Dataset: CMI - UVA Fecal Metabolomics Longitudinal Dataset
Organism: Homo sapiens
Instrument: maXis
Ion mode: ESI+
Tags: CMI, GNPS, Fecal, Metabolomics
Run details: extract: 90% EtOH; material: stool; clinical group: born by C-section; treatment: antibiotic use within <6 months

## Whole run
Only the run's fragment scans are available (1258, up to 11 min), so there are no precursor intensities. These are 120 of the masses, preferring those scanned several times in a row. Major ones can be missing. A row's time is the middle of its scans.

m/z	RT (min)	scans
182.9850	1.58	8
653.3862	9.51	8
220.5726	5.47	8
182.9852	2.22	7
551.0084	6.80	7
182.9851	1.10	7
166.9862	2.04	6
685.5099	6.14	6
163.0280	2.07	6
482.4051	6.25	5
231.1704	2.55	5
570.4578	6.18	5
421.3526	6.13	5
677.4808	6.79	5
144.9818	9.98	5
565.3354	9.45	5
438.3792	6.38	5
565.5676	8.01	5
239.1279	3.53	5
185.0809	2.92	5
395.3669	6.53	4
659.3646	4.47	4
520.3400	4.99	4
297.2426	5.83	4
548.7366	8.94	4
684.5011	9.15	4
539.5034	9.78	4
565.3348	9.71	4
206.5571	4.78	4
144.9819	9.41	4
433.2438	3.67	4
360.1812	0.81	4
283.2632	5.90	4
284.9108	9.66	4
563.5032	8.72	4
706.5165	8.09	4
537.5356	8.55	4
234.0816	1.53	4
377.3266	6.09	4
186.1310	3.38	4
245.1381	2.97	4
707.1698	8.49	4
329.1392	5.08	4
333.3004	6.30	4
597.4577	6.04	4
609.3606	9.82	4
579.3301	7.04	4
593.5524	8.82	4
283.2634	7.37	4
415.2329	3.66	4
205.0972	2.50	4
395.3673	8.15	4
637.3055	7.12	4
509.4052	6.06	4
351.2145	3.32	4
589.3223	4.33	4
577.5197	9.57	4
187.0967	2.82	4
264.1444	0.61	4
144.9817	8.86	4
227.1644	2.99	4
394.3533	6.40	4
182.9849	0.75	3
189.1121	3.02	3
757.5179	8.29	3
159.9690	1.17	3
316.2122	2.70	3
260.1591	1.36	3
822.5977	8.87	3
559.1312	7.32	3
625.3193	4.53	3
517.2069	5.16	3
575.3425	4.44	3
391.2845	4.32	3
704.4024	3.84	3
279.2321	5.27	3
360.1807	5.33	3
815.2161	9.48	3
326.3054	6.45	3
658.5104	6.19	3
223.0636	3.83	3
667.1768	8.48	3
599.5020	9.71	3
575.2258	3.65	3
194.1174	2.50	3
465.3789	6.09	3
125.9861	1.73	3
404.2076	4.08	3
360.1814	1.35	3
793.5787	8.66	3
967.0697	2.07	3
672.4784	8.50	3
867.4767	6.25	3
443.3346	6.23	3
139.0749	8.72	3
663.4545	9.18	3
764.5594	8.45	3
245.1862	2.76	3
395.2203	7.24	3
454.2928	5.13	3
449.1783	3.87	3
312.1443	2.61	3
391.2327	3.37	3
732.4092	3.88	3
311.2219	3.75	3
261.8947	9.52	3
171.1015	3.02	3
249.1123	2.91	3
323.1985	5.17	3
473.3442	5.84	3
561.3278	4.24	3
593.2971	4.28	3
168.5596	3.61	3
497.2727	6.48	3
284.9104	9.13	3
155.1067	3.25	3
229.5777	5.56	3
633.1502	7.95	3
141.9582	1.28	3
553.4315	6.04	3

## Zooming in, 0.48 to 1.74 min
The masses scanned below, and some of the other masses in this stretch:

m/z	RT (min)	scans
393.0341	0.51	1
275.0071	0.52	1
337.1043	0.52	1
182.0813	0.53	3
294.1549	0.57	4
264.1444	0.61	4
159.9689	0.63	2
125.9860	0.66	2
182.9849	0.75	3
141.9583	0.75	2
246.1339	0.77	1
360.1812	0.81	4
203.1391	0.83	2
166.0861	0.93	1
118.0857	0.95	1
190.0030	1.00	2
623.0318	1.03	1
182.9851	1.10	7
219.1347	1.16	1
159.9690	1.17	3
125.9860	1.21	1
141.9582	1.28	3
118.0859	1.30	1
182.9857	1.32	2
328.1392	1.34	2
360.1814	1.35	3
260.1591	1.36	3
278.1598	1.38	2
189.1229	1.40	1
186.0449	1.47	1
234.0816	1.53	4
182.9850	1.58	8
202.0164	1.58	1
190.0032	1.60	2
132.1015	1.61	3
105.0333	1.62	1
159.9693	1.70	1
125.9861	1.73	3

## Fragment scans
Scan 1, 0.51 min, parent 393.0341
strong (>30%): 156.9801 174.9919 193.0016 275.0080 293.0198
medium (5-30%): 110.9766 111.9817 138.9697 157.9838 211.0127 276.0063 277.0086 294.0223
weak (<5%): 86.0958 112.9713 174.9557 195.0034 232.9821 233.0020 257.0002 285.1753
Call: Formula candidates: C11H13N4O10S+, score 0.09.

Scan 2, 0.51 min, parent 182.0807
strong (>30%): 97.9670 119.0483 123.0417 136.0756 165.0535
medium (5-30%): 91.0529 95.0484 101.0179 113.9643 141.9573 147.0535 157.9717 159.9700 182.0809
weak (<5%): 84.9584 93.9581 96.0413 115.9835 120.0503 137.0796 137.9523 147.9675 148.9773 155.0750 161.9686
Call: C9H12NO3+; most likely C9H11NO3 as [M+H]+. No structure assigned. Confidence 0.82. Likely class: Carboxylic acids and derivatives.
Possible structures for C9H11NO3 [M+H]+ (probability): Tyrosine, NC(Cc1ccc(O)cc1)C(=O)O 0.26; not listed 0.74
Annotated peaks: m/z 95.0484 C6H7O+ loss of C3H5NO2; m/z 119.0483 C8H7O+ loss of CH5NO2; m/z 136.0756 C8H10NO+ loss of CH2O2; m/z 165.0535 C9H9O3+ loss of NH3; m/z 182.0809 C9H12NO3+ precursor

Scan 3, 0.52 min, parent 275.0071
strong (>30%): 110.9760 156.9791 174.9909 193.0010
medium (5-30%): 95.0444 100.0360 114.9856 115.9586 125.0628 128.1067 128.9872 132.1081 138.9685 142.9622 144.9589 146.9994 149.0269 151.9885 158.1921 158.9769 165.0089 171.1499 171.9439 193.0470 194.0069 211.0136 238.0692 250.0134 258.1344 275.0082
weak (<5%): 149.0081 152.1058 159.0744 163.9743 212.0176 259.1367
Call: Likely metal adduct ion. Confidence 0.84.

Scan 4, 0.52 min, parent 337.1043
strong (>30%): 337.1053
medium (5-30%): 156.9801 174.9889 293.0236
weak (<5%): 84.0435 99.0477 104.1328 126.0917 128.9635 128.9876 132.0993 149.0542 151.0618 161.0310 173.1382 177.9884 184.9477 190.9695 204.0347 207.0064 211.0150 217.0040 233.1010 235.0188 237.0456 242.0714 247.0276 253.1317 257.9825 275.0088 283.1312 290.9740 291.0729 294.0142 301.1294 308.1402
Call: Tentative composition C18H18NaO5+. This scan alone may not settle the call.

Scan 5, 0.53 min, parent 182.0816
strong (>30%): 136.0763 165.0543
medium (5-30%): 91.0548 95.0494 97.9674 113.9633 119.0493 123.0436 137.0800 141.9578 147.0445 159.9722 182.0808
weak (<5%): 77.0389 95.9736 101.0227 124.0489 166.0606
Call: Ion formula C9H12NO3+; adduct and structure open. This scan alone may not settle the call. Confidence 0.97.
Annotated peaks: m/z 91.0548 C7H7+ loss of C2H5NO3; m/z 95.0494 C6H7O+ loss of C3H5NO2; m/z 119.0493 C8H7O+ loss of CH5NO2; m/z 123.0436 C7H7O2+ loss of C2H5NO; m/z 147.0445 C9H7O2+ loss of H2O + NH3; m/z 165.0543 C9H9O3+ loss of NH3; m/z 182.0808 C9H12NO3+ precursor

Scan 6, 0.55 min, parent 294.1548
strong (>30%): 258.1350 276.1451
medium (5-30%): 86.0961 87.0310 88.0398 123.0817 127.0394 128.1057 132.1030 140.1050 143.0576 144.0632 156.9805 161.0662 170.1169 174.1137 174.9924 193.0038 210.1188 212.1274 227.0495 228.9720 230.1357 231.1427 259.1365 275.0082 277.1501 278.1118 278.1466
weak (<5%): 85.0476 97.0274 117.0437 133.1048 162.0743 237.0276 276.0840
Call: C12H24NO7+; most likely C12H23NO7 as [M+H]+. No structure assigned.

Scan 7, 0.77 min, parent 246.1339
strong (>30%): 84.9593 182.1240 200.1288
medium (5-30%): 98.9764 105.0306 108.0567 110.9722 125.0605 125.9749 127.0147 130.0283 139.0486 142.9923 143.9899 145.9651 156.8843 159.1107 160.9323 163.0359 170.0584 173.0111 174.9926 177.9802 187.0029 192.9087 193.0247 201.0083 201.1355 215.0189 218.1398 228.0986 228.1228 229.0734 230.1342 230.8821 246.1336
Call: Tentative composition C11H20NO5+. This scan alone may not settle the call. Much of the strong signal is not assigned to this ion.

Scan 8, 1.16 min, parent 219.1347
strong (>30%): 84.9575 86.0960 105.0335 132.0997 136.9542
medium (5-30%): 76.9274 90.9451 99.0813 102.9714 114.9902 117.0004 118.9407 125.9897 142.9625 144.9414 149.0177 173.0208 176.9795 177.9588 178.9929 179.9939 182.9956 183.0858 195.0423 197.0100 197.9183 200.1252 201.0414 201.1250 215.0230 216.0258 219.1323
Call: Ion formula C9H19N2O4+; adduct and structure open. This scan alone may not settle the call. Much of the strong signal is not assigned to this ion.

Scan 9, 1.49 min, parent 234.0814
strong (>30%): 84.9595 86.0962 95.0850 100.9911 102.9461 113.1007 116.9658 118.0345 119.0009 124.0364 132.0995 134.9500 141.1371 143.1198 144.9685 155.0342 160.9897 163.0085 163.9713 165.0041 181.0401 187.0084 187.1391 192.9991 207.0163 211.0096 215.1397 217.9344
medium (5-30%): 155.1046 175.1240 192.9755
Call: Unknown.

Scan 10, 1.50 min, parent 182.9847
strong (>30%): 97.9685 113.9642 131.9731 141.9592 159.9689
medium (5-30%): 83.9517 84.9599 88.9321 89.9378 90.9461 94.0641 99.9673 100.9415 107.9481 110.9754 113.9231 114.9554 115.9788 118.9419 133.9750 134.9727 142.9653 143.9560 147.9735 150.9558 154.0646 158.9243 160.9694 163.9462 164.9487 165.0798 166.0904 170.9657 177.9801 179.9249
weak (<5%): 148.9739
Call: Likely inorganic or metal-containing ion. Confidence 0.80.

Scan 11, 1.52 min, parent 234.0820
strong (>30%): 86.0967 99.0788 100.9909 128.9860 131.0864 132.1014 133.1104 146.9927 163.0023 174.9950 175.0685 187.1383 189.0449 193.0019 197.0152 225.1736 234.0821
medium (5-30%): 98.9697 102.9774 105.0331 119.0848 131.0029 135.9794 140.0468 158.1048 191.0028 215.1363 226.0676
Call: No confident match or formula.

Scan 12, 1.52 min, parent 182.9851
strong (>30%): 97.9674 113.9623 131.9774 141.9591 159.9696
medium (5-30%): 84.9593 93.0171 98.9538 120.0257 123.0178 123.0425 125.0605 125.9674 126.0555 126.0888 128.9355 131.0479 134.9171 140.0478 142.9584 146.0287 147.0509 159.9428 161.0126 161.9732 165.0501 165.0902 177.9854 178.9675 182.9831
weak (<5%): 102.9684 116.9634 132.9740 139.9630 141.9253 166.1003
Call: Likely inorganic or metal-containing ion. Confidence 0.65.

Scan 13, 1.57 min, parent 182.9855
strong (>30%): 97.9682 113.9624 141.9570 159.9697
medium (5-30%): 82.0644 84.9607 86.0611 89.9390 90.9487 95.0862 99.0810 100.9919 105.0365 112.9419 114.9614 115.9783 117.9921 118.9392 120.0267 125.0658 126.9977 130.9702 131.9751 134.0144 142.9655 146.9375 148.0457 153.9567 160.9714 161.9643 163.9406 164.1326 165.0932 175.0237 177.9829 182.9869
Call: Likely inorganic or metal-containing ion. Confidence 0.80.

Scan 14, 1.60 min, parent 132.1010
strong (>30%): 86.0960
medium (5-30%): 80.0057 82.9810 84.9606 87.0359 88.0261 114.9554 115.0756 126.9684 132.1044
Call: Precursor loses CH2O2 to 86.0960. Fragments with one fitting formula: 86.0960 C5H12N+. Commonly read as 86.0960 (leucine or isoleucine immonium), though other structures fit.

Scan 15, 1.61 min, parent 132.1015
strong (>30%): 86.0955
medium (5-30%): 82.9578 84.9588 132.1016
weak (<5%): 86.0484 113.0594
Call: [M+H]+ of C6H13NO2; a weak lead is Leucine, CC(C)CC(N)C(=O)O or something close to it. Confidence 0.62. Likely class: Carboxylic acids and derivatives.
Annotated peaks: m/z 86.0955 C5H12N+ loss of CH2O2; m/z 132.1016 C6H14NO2+ precursor

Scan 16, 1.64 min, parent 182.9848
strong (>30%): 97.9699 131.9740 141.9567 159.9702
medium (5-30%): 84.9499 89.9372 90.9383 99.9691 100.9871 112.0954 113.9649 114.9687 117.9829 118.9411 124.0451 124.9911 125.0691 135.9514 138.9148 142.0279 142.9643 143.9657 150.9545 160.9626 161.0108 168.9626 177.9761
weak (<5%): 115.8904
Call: Likely inorganic or metal-containing ion. Confidence 0.80.

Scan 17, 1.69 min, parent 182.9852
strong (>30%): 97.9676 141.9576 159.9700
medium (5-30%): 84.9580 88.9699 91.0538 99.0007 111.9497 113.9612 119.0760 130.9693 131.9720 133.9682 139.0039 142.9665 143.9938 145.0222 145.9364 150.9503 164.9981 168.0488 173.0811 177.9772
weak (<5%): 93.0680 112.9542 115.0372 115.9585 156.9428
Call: Likely inorganic or metal-containing ion. Confidence 0.80.

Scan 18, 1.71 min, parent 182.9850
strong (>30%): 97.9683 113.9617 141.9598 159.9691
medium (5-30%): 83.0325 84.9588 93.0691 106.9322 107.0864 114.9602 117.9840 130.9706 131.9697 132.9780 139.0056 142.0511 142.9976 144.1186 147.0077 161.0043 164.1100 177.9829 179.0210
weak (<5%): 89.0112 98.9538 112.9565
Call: Likely inorganic or metal-containing ion. Confidence 0.80.

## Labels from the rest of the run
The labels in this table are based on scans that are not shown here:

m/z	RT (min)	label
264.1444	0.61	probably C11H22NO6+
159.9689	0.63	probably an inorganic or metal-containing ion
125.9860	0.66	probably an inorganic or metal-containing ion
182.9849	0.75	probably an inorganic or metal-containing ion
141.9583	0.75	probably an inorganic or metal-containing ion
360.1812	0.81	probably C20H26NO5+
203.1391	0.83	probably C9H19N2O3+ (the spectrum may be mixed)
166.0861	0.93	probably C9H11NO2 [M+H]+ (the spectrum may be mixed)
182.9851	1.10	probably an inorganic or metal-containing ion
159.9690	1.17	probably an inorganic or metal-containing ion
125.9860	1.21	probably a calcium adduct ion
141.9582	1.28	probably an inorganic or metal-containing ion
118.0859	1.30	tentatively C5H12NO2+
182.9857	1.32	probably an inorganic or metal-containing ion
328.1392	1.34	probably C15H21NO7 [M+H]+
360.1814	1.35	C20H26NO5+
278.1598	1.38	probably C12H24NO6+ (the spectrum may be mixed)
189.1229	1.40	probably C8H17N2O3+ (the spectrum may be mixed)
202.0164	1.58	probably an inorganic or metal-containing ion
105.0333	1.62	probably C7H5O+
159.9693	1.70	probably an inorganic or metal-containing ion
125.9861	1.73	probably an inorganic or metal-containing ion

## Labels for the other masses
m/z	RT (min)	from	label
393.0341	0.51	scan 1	no label
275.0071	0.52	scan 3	probably a metal adduct ion
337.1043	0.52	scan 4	tentatively C18H18NaO5+
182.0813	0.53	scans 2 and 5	probably C9H11NO3 [M+H]+
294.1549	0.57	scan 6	probably C12H23NO7 [M+H]+
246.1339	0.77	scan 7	tentatively C11H20NO5+ (the spectrum may be mixed)
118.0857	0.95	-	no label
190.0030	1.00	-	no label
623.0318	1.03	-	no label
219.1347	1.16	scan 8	probably C9H19N2O4+ (the spectrum may be mixed)
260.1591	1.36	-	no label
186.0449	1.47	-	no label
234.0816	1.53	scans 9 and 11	no label
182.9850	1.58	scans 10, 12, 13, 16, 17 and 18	probably an inorganic or metal-containing ion
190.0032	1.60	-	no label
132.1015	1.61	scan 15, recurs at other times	tentatively Leucine or an isomer, C6H13NO2 [M+H]+ (perhaps background, or a peak's tail)